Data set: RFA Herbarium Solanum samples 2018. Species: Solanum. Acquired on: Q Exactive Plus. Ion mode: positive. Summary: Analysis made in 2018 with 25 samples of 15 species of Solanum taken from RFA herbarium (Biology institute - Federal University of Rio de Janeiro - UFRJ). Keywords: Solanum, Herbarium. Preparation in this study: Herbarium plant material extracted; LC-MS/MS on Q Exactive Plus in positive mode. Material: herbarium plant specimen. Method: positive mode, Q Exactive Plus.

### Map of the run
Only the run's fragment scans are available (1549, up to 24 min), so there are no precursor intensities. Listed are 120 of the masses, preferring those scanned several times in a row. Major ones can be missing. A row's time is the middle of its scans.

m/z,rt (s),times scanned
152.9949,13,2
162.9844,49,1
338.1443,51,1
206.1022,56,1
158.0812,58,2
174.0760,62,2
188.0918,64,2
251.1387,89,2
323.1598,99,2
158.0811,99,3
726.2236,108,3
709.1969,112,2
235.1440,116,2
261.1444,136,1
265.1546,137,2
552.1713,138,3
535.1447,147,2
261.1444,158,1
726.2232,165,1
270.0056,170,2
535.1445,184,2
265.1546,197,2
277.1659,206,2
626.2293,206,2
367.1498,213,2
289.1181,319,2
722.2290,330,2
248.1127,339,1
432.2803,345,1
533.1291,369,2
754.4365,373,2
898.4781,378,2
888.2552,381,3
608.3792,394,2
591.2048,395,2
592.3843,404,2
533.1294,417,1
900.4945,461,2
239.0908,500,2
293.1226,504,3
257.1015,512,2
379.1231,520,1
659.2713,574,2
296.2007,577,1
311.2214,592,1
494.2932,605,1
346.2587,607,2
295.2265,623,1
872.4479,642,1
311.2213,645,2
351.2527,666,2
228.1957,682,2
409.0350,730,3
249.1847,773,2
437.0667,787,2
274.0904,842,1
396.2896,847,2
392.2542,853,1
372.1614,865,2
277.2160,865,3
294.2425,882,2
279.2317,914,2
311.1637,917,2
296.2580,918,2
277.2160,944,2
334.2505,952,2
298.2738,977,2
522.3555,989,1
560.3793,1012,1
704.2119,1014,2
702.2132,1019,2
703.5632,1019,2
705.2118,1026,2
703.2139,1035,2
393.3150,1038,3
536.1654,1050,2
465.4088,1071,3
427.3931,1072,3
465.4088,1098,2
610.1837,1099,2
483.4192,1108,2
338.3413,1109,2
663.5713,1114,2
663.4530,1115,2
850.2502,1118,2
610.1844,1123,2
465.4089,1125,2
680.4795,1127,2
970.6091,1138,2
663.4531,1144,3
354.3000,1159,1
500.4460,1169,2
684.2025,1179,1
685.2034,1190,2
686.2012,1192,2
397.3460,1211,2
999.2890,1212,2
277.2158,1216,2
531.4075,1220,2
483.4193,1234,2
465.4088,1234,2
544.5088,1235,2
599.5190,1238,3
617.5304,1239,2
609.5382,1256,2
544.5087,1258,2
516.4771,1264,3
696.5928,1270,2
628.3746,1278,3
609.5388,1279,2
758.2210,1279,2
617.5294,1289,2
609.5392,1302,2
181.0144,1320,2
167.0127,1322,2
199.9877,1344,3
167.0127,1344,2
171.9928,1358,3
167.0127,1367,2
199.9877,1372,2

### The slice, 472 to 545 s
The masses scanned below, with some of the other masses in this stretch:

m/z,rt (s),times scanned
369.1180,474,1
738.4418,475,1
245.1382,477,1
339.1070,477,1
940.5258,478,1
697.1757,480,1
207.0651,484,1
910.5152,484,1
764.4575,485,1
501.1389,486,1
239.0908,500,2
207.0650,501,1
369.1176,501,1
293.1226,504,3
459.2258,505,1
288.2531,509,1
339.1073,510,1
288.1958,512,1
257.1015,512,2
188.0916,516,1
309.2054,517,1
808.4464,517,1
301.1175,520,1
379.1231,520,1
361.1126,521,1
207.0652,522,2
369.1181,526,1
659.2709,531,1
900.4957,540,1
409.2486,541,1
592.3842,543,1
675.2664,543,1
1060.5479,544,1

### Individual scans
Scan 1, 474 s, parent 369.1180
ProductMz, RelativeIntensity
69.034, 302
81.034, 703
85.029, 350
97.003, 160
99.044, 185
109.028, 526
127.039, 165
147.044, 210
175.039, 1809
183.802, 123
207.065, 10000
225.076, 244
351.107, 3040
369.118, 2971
Composition C17H21O9+; not identified further. Likely class: Cinnamic acids and derivatives.
Peak formulas, by exact mass:
  81.034: C5H5O+
  109.028: C6H5O2+
  175.039: C10H7O3+
  207.065: C11H11O4+
  351.107: C17H19O8+ loss of H2O
  369.118: C17H21O9+ precursor

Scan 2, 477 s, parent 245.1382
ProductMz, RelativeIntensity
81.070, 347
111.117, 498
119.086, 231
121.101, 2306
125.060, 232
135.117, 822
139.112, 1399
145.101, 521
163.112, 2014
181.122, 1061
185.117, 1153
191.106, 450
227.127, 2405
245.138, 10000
C12H21O5+; most likely C12H20O5 as [M+H]+. No structure assigned.
Peak formulas, by exact mass:
  81.070: C6H9+
  111.117: C8H15+
  119.086: C9H11+
  121.101: C9H13+
  125.060: C7H9O2+
  135.117: C10H15+
  139.112: C9H15O+
  145.101: C11H13+
  163.112: C11H15O+
  181.122: C11H17O2+ loss of CH2O2 + H2O
  185.117: C10H17O3+ loss of C2H4O2
  191.106: C12H15O2+ loss of 3 H2O
  227.127: C12H19O4+ loss of H2O
  245.138: C12H21O5+ precursor
Candidates for C12H20O5 [M+H]+, with the chance of each:
  Pandangolide 1a, CC1CCCCCC(O)C(=O)C(O)CC(=O)O1: 0.09
  6-[5-(carboxymethyl)oxolan-2-yl]hexanoic acid, O=C(O)CCCCCC1CCC(CC(=O)O)O1: 0.05
  O=C(O)CCCCCCCC1OC(=O)CC1O: 0.03
  something else: 0.83

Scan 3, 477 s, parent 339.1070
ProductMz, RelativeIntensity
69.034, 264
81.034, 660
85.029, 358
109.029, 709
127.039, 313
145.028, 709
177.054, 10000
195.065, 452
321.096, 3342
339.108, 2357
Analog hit: Glucopyranose, 1-O-[(2E)-3-(2-hydroxyphenyl)-1-oxo-2-propen-1-yl]- | O=C(C=Cc1ccccc1O)OC1OC(CO)C(O)C(O)C1O | [M+H-H2O]+ | delta +30.0106 | +CH2O. Ion formula C16H19O8+. The formula is firmer than the structure.
Peak formulas, by exact mass:
  69.034: C4H5O+
  81.034: C5H5O+
  85.029: C4H5O2+
  109.029: C6H5O2+
  177.054: C10H9O3+
  195.065: C10H11O4+
  321.096: C16H17O7+ loss of H2O
  339.108: C16H19O8+ precursor

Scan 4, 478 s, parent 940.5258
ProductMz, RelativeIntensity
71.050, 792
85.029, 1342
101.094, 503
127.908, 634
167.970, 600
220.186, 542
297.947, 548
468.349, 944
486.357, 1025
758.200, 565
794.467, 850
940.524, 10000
Tentative composition C48H78NO17+.

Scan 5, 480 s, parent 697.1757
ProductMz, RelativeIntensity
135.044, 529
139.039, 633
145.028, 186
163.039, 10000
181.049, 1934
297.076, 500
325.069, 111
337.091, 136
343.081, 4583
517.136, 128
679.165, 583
C34H33O16+; most likely C34H32O16 as [M+H]+. No structure assigned.
Peak formulas, by exact mass:
  135.044: C8H7O2+
  139.039: C7H7O3+
  163.039: C9H7O3+
  181.049: C9H9O4+
  297.076: C17H13O5+
  343.081: C18H15O7+
  679.165: C34H31O15+ loss of H2O
Candidates for C34H32O16 [M+H]+, with the chance of each:
  O=C(C=Cc1ccc(O)c(O)c1)OC1CC(O)(C(=O)O)CC(O)C1OC(=O)C1C(c2ccc(O)c(O)c2)C(C(=O)O)C1c1ccc(O)c(O)c1 (in silico): 0.14
  O=C(C=Cc1ccc(O)c(O)c1)OC1C(O)CC(O)(C(=O)O)CC1OC(=O)C1C(c2ccc(O)c(O)c2)C(C(=O)O)C1c1ccc(O)c(O)c1 (in silico): 0.07
  something else: 0.79

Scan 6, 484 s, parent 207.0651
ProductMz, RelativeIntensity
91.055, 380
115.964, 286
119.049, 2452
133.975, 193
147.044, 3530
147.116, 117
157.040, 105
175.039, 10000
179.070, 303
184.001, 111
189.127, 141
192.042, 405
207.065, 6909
Neutral formula C11H12O5 ([M+H-H2O]+); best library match Sinapic acid, SMILES COc1cc(C=CC(=O)O)cc(OC)c1O.
Peak formulas, by exact mass:
  91.055: C7H7+ benzyl/tropylium
  119.049: C8H7O+ loss of C3H4O3
  147.044: C9H7O2+ coumaroyl acylium
  175.039: C10H7O3+ loss of CH4O
  179.070: C10H11O3+ loss of CO
  207.065: C11H11O4+ precursor

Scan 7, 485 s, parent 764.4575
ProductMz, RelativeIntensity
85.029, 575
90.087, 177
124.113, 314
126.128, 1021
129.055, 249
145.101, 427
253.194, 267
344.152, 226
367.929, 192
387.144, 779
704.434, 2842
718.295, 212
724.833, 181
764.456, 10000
By mass alone: 145.101 C11H13+, 129.055 C6H9O3+, 126.128 C8H16N+, 85.029 C4H5O2+.

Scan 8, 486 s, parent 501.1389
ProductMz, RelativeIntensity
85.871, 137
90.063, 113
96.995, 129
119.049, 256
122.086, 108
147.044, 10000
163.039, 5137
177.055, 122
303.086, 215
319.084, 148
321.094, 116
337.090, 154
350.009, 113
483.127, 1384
C25H25O11+; most likely C25H24O11 as [M+H]+. No structure assigned. Likely class: Organooxygen compounds.
Peak formulas, by exact mass:
  147.044: C9H7O2+
  163.039: C9H7O3+
Candidates for C25H24O11 [M+H]+, with the chance of each:
  O=C(C=Cc1ccc(O)c(O)c1)OC1CC(O)(C(=O)O)CC(O)C1OC(=O)C=Cc1ccc(O)cc1: 0.06
  O=C(C=Cc1cccc(O)c1)OC1CC(O)(C(=O)O)CC(O)C1OC(=O)C=Cc1ccc(O)c(O)c1: 0.06
  something else: 0.88

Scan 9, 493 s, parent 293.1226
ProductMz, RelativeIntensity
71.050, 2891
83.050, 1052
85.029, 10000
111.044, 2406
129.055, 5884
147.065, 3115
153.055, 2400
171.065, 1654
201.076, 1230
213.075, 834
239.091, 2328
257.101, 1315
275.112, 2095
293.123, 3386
Composition C12H21O8+; not identified further.
Peak formulas, by exact mass:
  71.050: C4H7O+
  83.050: C5H7O+
  85.029: C4H5O2+
  111.044: C6H7O2+
  129.055: C6H9O3+
  147.065: C6H11O4+
  153.055: C8H9O3+
  171.065: C8H11O4+
  201.076: C9H13O5+ loss of C3H8O3
  213.075: C10H13O5+
  239.091: C12H15O5+ loss of 3 H2O
  275.112: C12H19O7+ loss of H2O
  293.123: C12H21O8+ precursor

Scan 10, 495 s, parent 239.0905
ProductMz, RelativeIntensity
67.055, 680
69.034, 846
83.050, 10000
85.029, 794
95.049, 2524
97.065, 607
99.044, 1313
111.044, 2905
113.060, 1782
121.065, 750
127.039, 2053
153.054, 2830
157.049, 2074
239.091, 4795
Composition C12H15O5+; not identified further.
Peak formulas, by exact mass:
  67.055: C5H7+
  69.034: C4H5O+
  83.050: C5H7O+
  85.029: C4H5O2+
  95.049: C6H7O+
  97.065: C6H9O+
  99.044: C5H7O2+
  111.044: C6H7O2+
  113.060: C6H9O2+
  121.065: C8H9O+
  127.039: C6H7O3+
  153.054: C8H9O3+ loss of C4H6O2
  157.049: C7H9O4+ loss of C5H6O
  239.091: C12H15O5+ precursor

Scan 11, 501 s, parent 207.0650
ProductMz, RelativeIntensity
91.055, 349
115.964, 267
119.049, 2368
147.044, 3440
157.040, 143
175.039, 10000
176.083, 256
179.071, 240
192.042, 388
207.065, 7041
Composition C11H11O4+; not identified further. Likely class: Cinnamic acids and derivatives.
Peak formulas, by exact mass:
  119.049: C8H7O+ loss of C3H4O3
  147.044: C9H7O2+ loss of C2H4O2
  175.039: C10H7O3+ loss of CH4O
  207.065: C11H11O4+ precursor

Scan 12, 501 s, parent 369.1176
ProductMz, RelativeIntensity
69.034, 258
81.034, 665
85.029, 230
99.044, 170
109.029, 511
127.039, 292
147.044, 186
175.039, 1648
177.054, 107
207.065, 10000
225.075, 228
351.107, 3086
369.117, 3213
Composition C17H21O9+; not identified further. Likely class: Cinnamic acids and derivatives.
Peak formulas, by exact mass:
  81.034: C5H5O+
  109.029: C6H5O2+
  175.039: C10H7O3+
  207.065: C11H11O4+
  351.107: C17H19O8+ loss of H2O
  369.117: C17H21O9+ precursor

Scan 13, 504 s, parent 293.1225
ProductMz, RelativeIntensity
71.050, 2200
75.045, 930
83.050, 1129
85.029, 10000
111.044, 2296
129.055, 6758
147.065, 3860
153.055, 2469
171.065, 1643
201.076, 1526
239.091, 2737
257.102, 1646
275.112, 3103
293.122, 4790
Composition C12H21O8+; not identified further.
Peak formulas, by exact mass:
  71.050: C4H7O+
  75.045: C3H7O2+
  83.050: C5H7O+
  85.029: C4H5O2+
  111.044: C6H7O2+
  129.055: C6H9O3+
  147.065: C6H11O4+
  153.055: C8H9O3+
  171.065: C8H11O4+
  201.076: C9H13O5+ loss of C3H8O3
  239.091: C12H15O5+ loss of 3 H2O
  257.102: C12H17O6+ loss of 2 H2O
  275.112: C12H19O7+ loss of H2O
  293.122: C12H21O8+ precursor

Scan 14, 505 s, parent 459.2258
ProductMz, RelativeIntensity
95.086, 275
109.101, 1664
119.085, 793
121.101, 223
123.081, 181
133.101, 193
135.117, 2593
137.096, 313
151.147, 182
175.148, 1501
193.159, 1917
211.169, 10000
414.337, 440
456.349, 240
By mass alone: 135.117 C10H15+, 119.085 C9H11+, 109.101 C8H13+. Tentative formulas, best first: C19H39O10S+ 0.10.

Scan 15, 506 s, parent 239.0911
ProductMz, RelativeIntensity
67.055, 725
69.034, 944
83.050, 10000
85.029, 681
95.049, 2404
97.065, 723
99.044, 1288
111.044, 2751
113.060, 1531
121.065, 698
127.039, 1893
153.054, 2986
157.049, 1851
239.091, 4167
Composition C12H15O5+; not identified further.
Peak formulas, by exact mass:
  67.055: C5H7+
  69.034: C4H5O+
  83.050: C5H7O+
  85.029: C4H5O2+
  95.049: C6H7O+
  97.065: C6H9O+
  99.044: C5H7O2+
  111.044: C6H7O2+
  113.060: C6H9O2+
  121.065: C8H9O+
  127.039: C6H7O3+
  153.054: C8H9O3+ loss of C4H6O2
  157.049: C7H9O4+ loss of C5H6O
  239.091: C12H15O5+ precursor

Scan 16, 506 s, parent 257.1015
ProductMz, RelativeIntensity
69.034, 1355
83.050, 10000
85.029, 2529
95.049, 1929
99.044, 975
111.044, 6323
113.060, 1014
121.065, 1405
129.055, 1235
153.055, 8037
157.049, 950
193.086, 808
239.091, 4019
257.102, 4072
Composition C12H17O6+; not identified further. Another ion of the same compound would help confirm this.
Peak formulas, by exact mass:
  69.034: C4H5O+
  83.050: C5H7O+
  85.029: C4H5O2+
  95.049: C6H7O+
  99.044: C5H7O2+
  111.044: C6H7O2+
  113.060: C6H9O2+
  121.065: C8H9O+
  129.055: C6H9O3+
  153.055: C8H9O3+
  157.049: C7H9O4+
  193.086: C11H13O3+ loss of CH2O2 + H2O
  239.091: C12H15O5+ loss of H2O
  257.102: C12H17O6+ precursor

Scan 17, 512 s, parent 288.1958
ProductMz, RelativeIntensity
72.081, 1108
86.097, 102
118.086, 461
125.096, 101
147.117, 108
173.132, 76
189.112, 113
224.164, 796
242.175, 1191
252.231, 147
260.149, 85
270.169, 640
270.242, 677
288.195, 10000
By mass alone: 173.132 C13H17+, 147.117 C11H15+, 125.096 C8H13O+, 118.086 C5H12NO2+, 86.097 C5H12N+.

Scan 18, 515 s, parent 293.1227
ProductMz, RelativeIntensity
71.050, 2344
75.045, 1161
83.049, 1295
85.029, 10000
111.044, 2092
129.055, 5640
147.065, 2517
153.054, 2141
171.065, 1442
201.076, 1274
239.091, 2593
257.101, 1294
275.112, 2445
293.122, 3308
Composition C12H21O8+; not identified further.
Peak formulas, by exact mass:
  71.050: C4H7O+
  75.045: C3H7O2+
  83.049: C5H7O+
  85.029: C4H5O2+
  111.044: C6H7O2+
  129.055: C6H9O3+
  147.065: C6H11O4+
  153.054: C8H9O3+
  171.065: C8H11O4+
  201.076: C9H13O5+ loss of C3H8O3
  239.091: C12H15O5+ loss of 3 H2O
  275.112: C12H19O7+ loss of H2O
  293.122: C12H21O8+ precursor

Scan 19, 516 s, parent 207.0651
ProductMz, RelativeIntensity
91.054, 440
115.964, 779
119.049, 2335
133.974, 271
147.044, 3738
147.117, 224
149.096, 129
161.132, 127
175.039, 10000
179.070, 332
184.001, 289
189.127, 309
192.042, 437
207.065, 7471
[M+H-H2O]+, C11H12O5, c1(O)c(OC)cc(C=CC(=O)O)cc1OC, Sinapic acid [level 2]. (Phenylpropanoids and polyketides > Cinnamic acids and derivatives).
Peak formulas, by exact mass:
  91.054: C7H7+ benzyl/tropylium
  119.049: C8H7O+ loss of C3H4O3
  147.044: C9H7O2+ coumaroyl acylium
  175.039: C10H7O3+ loss of CH4O
  179.070: C10H11O3+ loss of CO
  207.065: C11H11O4+ precursor

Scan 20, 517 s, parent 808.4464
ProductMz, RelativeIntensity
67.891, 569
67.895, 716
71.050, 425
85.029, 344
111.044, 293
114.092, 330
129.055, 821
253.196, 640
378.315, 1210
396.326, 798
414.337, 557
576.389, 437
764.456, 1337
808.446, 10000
Losses from the precursor: CO2 to 764.456. By mass alone: 129.055 C6H9O3+, 111.044 C6H7O2+.

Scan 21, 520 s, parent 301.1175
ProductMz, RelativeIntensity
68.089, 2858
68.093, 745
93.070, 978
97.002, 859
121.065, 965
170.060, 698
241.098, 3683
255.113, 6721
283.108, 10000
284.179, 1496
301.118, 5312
C16H17N2O4+; most likely C16H16N2O4 as [M+H]+. No structure assigned.
Peak formulas, by exact mass:
  93.070: C7H9+
  121.065: C8H9O+
  170.060: C11H8NO+
  241.098: C14H13N2O2+ loss of C2H4O2
  255.113: C15H15N2O2+ loss of CH2O2
  283.108: C16H15N2O3+ loss of H2O
  301.118: C16H17N2O4+ precursor
Candidates for C16H16N2O4 [M+H]+, with the chance of each:
  C=CC1=C(C)C(=CC2=C(C)C(=CCC(=O)O)C(=O)N2)NC1=O (in silico): 0.05
  C=CC1=C(C)C(=O)NC1=CC1=C(C)C(=CCC(=O)O)C(=O)N1 (in silico): 0.05
  something else: 0.90

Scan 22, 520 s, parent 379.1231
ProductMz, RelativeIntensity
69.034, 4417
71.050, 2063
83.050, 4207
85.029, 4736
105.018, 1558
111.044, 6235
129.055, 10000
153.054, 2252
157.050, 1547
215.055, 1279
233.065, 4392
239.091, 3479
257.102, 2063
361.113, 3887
Tentative composition C15H23O11+.
Peak formulas, by exact mass:
  69.034: C4H5O+
  71.050: C4H7O+
  83.050: C5H7O+
  85.029: C4H5O2+
  105.018: C3H5O4+
  111.044: C6H7O2+
  129.055: C6H9O3+
  153.054: C8H9O3+
  157.050: C7H9O4+
  215.055: C9H11O6+
  233.065: C9H13O7+
  239.091: C12H15O5+
  257.102: C12H17O6+
  361.113: C15H21O10+ loss of H2O

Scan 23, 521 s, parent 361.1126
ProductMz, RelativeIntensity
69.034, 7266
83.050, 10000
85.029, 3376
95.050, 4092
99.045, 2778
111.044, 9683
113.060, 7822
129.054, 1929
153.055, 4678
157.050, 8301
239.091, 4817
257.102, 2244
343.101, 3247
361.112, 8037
Tentative composition C15H21O10+.
Peak formulas, by exact mass:
  69.034: C4H5O+
  83.050: C5H7O+
  85.029: C4H5O2+
  95.050: C6H7O+
  99.045: C5H7O2+
  111.044: C6H7O2+
  113.060: C6H9O2+
  129.054: C6H9O3+
  153.055: C8H9O3+
  157.050: C7H9O4+
  239.091: C12H15O5+
  257.102: C12H17O6+
  361.112: C15H21O10+ precursor

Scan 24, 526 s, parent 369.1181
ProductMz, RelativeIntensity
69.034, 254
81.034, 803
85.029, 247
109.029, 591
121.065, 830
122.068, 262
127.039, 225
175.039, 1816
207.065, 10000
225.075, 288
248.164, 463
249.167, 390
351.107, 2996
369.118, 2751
Composition C17H21O9+; not identified further. Likely class: Cinnamic acids and derivatives.
Peak formulas, by exact mass:
  81.034: C5H5O+
  109.029: C6H5O2+
  121.065: C8H9O+
  175.039: C10H7O3+
  207.065: C11H11O4+
  351.107: C17H19O8+ loss of H2O
  369.118: C17H21O9+ precursor

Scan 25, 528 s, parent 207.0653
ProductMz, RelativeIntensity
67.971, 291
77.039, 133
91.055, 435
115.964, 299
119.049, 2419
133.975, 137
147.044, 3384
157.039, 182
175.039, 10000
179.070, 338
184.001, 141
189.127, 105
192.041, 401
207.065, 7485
Composition C11H11O4+; not identified further.
Peak formulas, by exact mass:
  91.055: C7H7+
  119.049: C8H7O+ loss of C3H4O3
  147.044: C9H7O2+ loss of C2H4O2
  175.039: C10H7O3+ loss of CH4O
  207.065: C11H11O4+ precursor

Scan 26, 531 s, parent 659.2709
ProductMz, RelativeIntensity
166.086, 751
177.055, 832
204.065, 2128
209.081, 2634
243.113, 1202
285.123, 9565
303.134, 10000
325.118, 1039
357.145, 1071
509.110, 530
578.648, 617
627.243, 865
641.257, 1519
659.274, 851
C35H39N4O9+; most likely C35H38N4O9 as [M+H]+. No structure assigned. Likely class: Tetrapyrroles and derivatives.
Peak formulas, by exact mass:
  166.086: C9H12NO2+
  177.055: C10H9O3+
  204.065: C11H10NO3+
  243.113: C14H15N2O2+
  285.123: C16H17N2O3+
  303.134: C16H19N2O4+
  325.118: C18H17N2O4+
  357.145: C19H21N2O5+
  627.243: C34H35N4O8+ loss of CH4O
  659.274: C35H39N4O9+ precursor
Candidates for C35H38N4O9 [M+H]+, with the chance of each:
  COC(=O)C1C(=O)c2c([nH]c(Cc3[nH]c(C=O)c(C)c3CCO)c2C)C1c1[nH]c(C=C2NC(=O)C(C3CO3)=C2C)c(C)c1CCC(=O)O (in silico): 0.20
  something else: 0.80

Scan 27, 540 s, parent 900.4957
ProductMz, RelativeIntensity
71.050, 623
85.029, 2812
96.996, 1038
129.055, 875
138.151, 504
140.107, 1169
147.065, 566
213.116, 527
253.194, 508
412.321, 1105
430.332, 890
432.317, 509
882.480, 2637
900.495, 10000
Tentative composition C45H74NO17+.
Peak formulas, by exact mass:
  71.050: C4H7O+
  85.029: C4H5O2+
  129.055: C6H9O3+
  140.107: C8H14NO+
  147.065: C6H11O4+
  213.116: C14H15NO+•
  253.194: C19H25+
  412.321: C27H42NO2+
  430.332: C27H44NO3+
  900.495: C45H74NO17+ precursor

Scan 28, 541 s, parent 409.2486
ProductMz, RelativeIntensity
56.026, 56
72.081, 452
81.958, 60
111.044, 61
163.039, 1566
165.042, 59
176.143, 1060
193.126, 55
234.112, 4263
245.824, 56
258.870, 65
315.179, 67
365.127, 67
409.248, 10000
Tentative composition C25H33N2O3+.
Peak formulas, by exact mass:
  72.081: C4H10N+
  163.039: C9H7O3+
  176.143: C12H18N+
  234.112: C13H16NO3+
  409.248: C25H33N2O3+ precursor

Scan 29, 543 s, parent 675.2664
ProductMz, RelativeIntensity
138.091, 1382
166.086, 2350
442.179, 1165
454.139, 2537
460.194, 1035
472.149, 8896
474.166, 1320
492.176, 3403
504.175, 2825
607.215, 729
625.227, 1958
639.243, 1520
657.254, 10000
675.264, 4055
C35H39N4O10+; most likely C35H38N4O10 as [M+H]+. No structure assigned. Likely class: Tetrapyrroles and derivatives.
Peak formulas, by exact mass:
  138.091: C8H12NO+
  166.086: C9H12NO2+
  454.139: C26H20N3O5+
  472.149: C26H22N3O6+
  474.166: C26H24N3O6+
  492.176: C26H26N3O7+
  504.175: C27H26N3O7+
  625.227: C34H33N4O8+
  639.243: C35H35N4O8+ loss of 2 H2O
  657.254: C35H37N4O9+ loss of H2O
  675.264: C35H39N4O10+ precursor

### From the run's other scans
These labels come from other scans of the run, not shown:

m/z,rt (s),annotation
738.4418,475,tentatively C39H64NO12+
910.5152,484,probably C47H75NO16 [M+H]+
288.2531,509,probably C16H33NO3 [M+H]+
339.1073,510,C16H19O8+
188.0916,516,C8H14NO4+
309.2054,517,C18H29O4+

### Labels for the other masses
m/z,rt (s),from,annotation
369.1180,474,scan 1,C17H21O9+
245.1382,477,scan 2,probably C12H20O5 [M+H]+
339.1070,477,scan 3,C16H19O8+
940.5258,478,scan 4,tentatively C48H78NO17+
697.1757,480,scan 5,probably C34H32O16 [M+H]+
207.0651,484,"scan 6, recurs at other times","putatively Sinapic acid, C11H12O5 [M+H-H2O]+ (perhaps background, or a peak's tail)"
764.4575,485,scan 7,unassigned
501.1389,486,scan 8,probably C25H24O11 [M+H]+
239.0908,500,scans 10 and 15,C12H15O5+
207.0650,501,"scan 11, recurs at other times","C11H11O4+ (perhaps background, or a peak's tail)"
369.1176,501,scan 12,C17H21O9+
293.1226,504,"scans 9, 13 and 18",C12H21O8+
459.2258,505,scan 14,unassigned
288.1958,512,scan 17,unassigned
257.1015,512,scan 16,probably C12H17O6+
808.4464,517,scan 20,unassigned
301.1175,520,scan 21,probably C16H16N2O4 [M+H]+
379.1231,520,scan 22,tentatively C15H23O11+
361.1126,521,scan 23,tentatively C15H21O10+
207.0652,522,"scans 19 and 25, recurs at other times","putatively Sinapic acid, C11H12O5 [M+H-H2O]+ (perhaps background, or a peak's tail)"
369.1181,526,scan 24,C17H21O9+
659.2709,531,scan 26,probably C35H38N4O9 [M+H]+
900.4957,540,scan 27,tentatively C45H74NO17+
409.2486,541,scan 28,tentatively C25H33N2O3+
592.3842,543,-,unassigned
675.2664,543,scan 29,probably C35H38N4O10 [M+H]+
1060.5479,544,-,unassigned